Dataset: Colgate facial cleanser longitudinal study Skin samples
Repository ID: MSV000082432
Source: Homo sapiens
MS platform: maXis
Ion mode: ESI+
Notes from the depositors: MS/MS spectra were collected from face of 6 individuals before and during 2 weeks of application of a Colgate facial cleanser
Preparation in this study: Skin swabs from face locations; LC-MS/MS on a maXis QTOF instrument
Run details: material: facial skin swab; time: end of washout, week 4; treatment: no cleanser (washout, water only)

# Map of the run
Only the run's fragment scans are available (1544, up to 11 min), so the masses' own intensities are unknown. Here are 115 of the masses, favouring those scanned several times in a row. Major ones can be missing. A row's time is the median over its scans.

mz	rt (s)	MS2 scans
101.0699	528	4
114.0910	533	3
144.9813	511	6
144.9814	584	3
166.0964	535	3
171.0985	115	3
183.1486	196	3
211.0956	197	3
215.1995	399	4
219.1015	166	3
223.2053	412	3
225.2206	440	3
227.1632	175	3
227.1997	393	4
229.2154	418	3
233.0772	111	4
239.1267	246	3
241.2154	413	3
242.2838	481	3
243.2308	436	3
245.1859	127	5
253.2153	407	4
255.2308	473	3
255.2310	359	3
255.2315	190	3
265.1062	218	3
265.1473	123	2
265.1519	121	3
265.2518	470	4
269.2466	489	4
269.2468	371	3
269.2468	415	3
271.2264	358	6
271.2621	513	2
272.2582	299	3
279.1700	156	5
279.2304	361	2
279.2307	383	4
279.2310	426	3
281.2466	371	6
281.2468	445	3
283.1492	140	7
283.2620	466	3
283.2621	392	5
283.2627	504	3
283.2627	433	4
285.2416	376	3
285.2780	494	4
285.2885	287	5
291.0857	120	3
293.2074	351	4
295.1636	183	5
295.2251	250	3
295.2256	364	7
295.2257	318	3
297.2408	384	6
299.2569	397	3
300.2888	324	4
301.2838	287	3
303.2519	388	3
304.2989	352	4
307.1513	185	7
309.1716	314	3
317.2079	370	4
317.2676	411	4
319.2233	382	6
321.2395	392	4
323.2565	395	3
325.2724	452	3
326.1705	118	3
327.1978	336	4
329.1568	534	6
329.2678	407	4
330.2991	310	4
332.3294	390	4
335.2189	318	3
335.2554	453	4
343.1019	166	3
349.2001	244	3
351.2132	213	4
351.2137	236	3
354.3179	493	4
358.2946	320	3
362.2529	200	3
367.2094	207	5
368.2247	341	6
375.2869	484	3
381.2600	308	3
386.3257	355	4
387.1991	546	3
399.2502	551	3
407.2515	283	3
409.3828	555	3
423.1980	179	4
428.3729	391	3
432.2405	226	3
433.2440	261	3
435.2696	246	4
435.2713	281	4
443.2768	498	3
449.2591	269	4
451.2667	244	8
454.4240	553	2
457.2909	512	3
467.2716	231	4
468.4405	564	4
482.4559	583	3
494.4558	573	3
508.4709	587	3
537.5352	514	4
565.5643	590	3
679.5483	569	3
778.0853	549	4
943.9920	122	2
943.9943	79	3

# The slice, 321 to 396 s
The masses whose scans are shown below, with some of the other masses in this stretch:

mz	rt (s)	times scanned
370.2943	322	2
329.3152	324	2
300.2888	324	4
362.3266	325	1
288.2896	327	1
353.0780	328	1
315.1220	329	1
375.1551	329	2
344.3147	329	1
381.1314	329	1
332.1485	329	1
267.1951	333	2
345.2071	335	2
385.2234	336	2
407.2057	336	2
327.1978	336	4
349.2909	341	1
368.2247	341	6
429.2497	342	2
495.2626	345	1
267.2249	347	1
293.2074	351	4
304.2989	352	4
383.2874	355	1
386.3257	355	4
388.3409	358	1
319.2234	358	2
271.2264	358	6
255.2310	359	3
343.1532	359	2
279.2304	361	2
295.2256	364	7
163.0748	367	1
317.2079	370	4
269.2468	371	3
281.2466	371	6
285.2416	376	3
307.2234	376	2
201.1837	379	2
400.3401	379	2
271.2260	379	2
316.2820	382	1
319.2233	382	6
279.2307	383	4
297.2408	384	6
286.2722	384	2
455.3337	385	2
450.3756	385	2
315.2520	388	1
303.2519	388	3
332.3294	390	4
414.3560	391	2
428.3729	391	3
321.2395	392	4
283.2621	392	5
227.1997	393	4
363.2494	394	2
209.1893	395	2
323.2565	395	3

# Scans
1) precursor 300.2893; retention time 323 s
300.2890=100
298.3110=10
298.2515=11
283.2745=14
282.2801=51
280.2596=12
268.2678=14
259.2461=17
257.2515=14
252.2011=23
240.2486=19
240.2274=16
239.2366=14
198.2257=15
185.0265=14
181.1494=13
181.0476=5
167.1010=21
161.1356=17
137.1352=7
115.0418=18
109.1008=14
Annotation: Ion formula C18H38NO2+; adduct and structure open.

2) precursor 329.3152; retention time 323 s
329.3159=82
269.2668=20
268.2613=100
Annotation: Likely formula C19H40N2O2 ([M+H]+, ion C19H41N2O2+). A better scan would help confirm this. (p = 0.90).
Ranked candidates for C19H40N2O2 [M+H]+:
0.42 N,N-dimethyl-3-(tetradecanoylamino)propan-1-amine oxide, CCCCCCCCCCCCCC(=O)NCCC[N+](C)(C)[O-]
0.58 other
Peak assignments:
m/z 268.2613 C17H34NO+
m/z 329.3159 C19H41N2O2+ (precursor)

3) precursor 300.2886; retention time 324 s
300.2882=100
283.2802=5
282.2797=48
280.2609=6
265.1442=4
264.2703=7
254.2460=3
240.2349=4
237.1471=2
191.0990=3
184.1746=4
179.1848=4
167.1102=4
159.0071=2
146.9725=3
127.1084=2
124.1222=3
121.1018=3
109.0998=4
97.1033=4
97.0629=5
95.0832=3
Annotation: Likely formula C18H37NO2 ([M+H]+, ion C18H38NO2+). (p = 0.84).
Peak assignments:
m/z 109.0998 C8H13+
m/z 121.1018 C9H13+
m/z 254.2460 C16H32NO+
m/z 264.2703 C18H34N+
m/z 282.2797 C18H36NO+
m/z 300.2882 C18H38NO2+ (precursor)

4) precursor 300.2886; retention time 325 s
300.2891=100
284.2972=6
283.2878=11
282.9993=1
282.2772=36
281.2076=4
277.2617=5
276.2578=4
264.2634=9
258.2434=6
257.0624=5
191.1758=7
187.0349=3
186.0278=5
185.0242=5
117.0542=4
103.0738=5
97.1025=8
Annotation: Likely formula C18H37NO2 ([M+H]+, ion C18H38NO2+).

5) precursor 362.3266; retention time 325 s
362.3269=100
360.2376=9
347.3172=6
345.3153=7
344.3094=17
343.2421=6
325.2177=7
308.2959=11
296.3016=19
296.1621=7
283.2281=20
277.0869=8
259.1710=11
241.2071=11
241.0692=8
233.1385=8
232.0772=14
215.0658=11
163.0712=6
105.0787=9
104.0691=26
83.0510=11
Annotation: Best ion formula, uncertain: C20H44NO4+. A better scan would help confirm this. Much of the strong signal is not assigned to this ion.

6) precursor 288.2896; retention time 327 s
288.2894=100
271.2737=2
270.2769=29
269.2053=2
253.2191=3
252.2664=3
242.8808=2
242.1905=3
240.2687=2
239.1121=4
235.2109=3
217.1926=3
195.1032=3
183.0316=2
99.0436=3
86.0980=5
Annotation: Likely formula C17H37NO2 ([M+H]+, ion C17H38NO2+). (p = 0.72).
Peak assignments:
m/z 240.2687 C16H34N+
m/z 252.2664 C17H34N+
m/z 270.2769 C17H36NO+
m/z 288.2894 C17H38NO2+ (precursor)

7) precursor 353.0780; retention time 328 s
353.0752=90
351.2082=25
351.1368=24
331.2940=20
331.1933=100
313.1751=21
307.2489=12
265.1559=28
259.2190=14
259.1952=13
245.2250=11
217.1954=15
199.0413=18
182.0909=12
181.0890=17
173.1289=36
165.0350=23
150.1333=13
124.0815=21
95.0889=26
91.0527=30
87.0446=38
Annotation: Best ion formula, uncertain: C18H18KO5+. Another ion of the same compound would help confirm this. Much of the strong signal is not assigned to this ion.

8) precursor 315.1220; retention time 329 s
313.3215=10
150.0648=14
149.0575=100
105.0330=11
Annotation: Ion formula C18H19O5+; adduct and structure open. A better scan would help confirm this. Much of the strong signal is not assigned to this ion.

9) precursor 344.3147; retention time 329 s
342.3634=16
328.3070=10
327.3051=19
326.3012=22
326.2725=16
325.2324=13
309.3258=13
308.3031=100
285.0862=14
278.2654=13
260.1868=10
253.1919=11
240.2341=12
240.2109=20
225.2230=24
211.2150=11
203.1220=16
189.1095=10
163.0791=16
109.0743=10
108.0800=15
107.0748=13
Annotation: Best ion formula, uncertain: C20H42NO3+. Much of the strong signal is not assigned to this ion.

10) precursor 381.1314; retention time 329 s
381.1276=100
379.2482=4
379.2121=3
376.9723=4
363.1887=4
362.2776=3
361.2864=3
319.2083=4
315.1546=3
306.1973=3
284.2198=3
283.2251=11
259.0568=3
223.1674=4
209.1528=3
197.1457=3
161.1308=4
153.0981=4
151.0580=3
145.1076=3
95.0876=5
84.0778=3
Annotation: Best ion formula, uncertain: C20H22NaO6+. A better scan would help confirm this.

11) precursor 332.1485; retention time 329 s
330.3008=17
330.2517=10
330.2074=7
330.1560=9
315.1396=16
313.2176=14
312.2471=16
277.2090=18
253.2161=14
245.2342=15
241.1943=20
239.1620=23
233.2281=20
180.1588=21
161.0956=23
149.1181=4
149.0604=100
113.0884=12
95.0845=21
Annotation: Best ion formula, uncertain: C18H22NO5+.

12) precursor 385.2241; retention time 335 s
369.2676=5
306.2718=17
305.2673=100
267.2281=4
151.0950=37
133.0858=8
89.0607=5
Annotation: [M+H]+ of C17H36O7S; a weak lead is 2-[2-(2-undecoxyethoxy)ethoxy]ethyl hydrogen sulfate, CCCCCCCCCCCOCCOCCOCCOS(=O)(=O)O or something close to it. (p = 0.61). Likely class: Organic sulfuric acids and derivatives.
Peak assignments:
m/z 89.0607 C4H9O2+
m/z 133.0858 C6H13O3+
m/z 151.0950 C6H15O4+
m/z 305.2673 C17H37O4+

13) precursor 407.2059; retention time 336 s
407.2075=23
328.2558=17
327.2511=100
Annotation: Elutes with scan 12, and together they fit one molecule, C17H36O7S, as [M+H]+ there and [M+Na]+ here. So this ion is probably C17H36NaO7S+.
Ranked candidates for C17H36O7S [M+Na]+:
0.46 2-[2-(2-undecoxyethoxy)ethoxy]ethyl hydrogen sulfate, CCCCCCCCCCCOCCOCCOCCOS(=O)(=O)O
0.54 other
Peak assignments:
m/z 327.2511 C17H36NaO4+
m/z 407.2075 C17H36NaO7S+ (precursor)

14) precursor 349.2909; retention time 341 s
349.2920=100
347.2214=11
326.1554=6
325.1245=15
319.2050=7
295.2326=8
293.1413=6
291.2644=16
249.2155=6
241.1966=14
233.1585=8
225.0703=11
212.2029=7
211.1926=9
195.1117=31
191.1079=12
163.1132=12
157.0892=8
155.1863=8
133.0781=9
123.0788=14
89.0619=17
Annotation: Best ion formula, uncertain: C19H41O5+. A better scan would help confirm this.

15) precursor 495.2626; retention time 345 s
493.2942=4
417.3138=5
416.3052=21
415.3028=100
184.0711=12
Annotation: Likely formula C21H44O9S ([M+Na]+, ion C21H44NaO9S+). Another ion of the same compound would help confirm this. (p = 0.71).
Peak assignments:
m/z 415.3028 C21H44NaO6+

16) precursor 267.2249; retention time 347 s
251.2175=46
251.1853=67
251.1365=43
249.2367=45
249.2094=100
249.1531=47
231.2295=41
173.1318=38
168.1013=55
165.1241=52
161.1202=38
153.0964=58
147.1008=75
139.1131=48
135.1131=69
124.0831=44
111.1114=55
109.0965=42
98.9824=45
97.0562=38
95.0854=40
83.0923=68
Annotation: No confident formula. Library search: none.

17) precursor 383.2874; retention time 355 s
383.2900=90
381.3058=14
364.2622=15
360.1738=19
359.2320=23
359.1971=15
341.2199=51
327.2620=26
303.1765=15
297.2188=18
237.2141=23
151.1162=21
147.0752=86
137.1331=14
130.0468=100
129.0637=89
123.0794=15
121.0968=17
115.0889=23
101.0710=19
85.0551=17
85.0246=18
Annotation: Best ion formula, uncertain: C21H39N2O4+. Much of the strong signal is not assigned to this ion.

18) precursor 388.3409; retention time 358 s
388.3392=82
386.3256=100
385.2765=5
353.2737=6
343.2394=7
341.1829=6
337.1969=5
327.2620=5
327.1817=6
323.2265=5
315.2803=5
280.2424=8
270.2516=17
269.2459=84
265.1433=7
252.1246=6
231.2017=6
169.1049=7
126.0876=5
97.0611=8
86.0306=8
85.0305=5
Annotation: Best ion formula, uncertain: C22H46NO4+.

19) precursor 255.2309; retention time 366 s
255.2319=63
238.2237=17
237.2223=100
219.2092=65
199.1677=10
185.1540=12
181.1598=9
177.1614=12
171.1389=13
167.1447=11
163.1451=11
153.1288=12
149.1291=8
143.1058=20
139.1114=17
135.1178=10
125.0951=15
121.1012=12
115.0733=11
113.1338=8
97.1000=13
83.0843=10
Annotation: Ion formula C16H31O2+; adduct and structure open. (p = 1.00).
Peak assignments:
m/z 83.0843 C6H11+
m/z 97.1000 C7H13+
m/z 121.1012 C9H13+
m/z 125.0951 C8H13O+
m/z 135.1178 C10H15+
m/z 139.1114 C9H15O+
m/z 143.1058 C8H15O2+
m/z 171.1389 C10H19O2+
m/z 181.1598 C12H21O+
m/z 185.1540 C11H21O2+
m/z 199.1677 C12H23O2+
m/z 219.2092 C16H27+
m/z 237.2223 C16H29O+
m/z 255.2319 C16H31O2+ (precursor)

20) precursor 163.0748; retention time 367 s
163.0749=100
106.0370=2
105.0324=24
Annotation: Ion formula C10H11O2+; adduct and structure open. (p = 1.00).
Ranked candidates for C10H10O2 [M+H]+:
0.24 Allyl benzoate, C=CCOC(=O)c1ccccc1
0.18 Benzoylacetone, CC(=O)CC(=O)c1ccccc1
0.06 cyclopropyl benzoate, O=C(OC1CC1)c1ccccc1
0.03 2-(oxiran-2-yl)-1-phenylethanone, O=C(CC1CO1)c1ccccc1
0.49 other
Peak assignments:
m/z 105.0324 C7H5O+
m/z 163.0749 C10H11O2+ (precursor)

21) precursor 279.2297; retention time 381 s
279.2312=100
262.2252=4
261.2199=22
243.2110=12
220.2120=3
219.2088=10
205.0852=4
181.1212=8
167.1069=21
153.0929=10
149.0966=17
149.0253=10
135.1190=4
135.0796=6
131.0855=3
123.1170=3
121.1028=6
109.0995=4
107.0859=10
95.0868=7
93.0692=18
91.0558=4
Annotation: Ion formula C18H31O2+; adduct and structure open. (p = 0.96).
Peak assignments:
m/z 93.0692 C7H9+
m/z 107.0859 C8H11+
m/z 123.1170 C9H15+
m/z 131.0855 C10H11+
m/z 135.0796 C9H11O+
m/z 149.0966 C10H13O+
m/z 167.1069 C10H15O2+
m/z 181.1212 C11H17O2+
m/z 219.2088 C16H27+
m/z 243.2110 C18H27+
m/z 261.2199 C18H29O+
m/z 279.2312 C18H31O2+ (precursor)

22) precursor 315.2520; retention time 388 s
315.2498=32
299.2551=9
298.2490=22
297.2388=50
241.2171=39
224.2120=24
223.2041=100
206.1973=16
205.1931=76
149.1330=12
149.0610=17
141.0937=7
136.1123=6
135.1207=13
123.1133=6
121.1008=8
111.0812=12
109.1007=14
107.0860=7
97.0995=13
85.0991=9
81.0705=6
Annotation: Likely formula C18H34O4 ([M+H]+, ion C18H35O4+). (p = 0.93). Likely class: Glycerolipids.
Peak assignments:
m/z 81.0705 C6H9+
m/z 107.0860 C8H11+
m/z 109.1007 C8H13+
m/z 111.0812 C7H11O+
m/z 121.1008 C9H13+
m/z 149.1330 C11H17+
m/z 205.1931 C15H25+
m/z 223.2041 C15H27O+
m/z 241.2171 C15H29O2+
m/z 315.2498 C18H35O4+ (precursor)

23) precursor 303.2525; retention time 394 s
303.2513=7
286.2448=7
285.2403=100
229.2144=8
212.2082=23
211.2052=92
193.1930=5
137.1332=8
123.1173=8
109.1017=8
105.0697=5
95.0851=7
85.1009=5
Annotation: C17H34O4, [M+H]+: MG 14:0 or an isomer (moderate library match).
Peak assignments:
m/z 85.1009 C6H13+
m/z 95.0851 C7H11+
m/z 109.1017 C8H13+
m/z 123.1173 C9H15+
m/z 137.1332 C10H17+
m/z 211.2052 C14H27O+
m/z 229.2144 C14H29O2+
m/z 285.2403 C17H33O3+
m/z 303.2513 C17H35O4+ (precursor)

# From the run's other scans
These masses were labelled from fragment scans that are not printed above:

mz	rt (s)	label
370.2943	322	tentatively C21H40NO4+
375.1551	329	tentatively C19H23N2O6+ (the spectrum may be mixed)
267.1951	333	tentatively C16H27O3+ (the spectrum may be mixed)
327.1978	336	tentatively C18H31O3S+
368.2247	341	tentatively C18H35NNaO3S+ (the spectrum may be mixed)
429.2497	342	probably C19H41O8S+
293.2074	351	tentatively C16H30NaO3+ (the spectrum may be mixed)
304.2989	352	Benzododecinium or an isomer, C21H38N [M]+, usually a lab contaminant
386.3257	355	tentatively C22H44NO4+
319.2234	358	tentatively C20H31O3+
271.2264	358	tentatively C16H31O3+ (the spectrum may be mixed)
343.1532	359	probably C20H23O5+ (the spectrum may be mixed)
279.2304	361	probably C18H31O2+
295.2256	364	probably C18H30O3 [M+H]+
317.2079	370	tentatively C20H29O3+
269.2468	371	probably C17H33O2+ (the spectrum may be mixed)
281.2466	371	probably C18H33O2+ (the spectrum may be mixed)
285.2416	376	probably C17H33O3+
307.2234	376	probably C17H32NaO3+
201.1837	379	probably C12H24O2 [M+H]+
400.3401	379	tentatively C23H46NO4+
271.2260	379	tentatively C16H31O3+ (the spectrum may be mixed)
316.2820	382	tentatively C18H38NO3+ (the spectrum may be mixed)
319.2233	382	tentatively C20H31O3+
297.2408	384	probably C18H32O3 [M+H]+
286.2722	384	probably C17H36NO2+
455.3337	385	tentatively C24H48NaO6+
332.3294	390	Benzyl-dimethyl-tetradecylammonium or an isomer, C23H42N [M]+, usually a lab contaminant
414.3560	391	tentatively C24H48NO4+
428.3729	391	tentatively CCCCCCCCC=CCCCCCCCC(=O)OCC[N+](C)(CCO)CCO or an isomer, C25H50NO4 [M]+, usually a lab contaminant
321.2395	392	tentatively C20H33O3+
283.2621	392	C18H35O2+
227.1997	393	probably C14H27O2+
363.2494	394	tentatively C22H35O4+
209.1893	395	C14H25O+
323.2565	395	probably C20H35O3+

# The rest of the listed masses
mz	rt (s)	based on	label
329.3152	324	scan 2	probably C19H40N2O2 [M+H]+
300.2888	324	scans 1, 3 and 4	probably C18H37NO2 [M+H]+
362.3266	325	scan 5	tentatively C20H44NO4+ (the spectrum may be mixed)
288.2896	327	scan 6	probably C17H37NO2 [M+H]+
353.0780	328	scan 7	tentatively C18H18KO5+ (the spectrum may be mixed)
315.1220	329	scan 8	probably C18H19O5+ (the spectrum may be mixed)
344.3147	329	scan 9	tentatively C20H42NO3+ (the spectrum may be mixed)
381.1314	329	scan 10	tentatively C20H22NaO6+
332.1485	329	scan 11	tentatively C18H22NO5+
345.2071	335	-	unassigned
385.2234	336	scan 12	tentatively 2-[2-(2-undecoxyethoxy)ethoxy]ethyl hydrogen sulfate or an isomer, C17H36O7S [M+H]+, usually a lab contaminant
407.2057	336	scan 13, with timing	probably [M+Na]+ of the molecule that gives 385.2234 (C17H36O7S), usually a lab contaminant
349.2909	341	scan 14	tentatively C19H41O5+
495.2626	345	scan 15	probably C21H44O9S [M+Na]+
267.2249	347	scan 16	unassigned
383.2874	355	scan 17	tentatively C21H39N2O4+ (the spectrum may be mixed)
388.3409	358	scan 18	tentatively C22H46NO4+
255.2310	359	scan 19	C16H31O2+
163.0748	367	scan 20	C10H11O2+
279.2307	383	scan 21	C18H31O2+
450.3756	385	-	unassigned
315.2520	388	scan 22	probably C18H34O4 [M+H]+
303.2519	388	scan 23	tentatively MG 14:0 or an isomer, C17H34O4 [M+H]+

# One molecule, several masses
- At 336 s, 2 masses probably come from one molecule, tentatively 2-[2-(2-undecoxyethoxy)ethoxy]ethyl hydrogen sulfate or an isomer (C17H36O7S), usually a lab contaminant: 385.2234 [M+H]+ and 407.2057 [M+Na]+.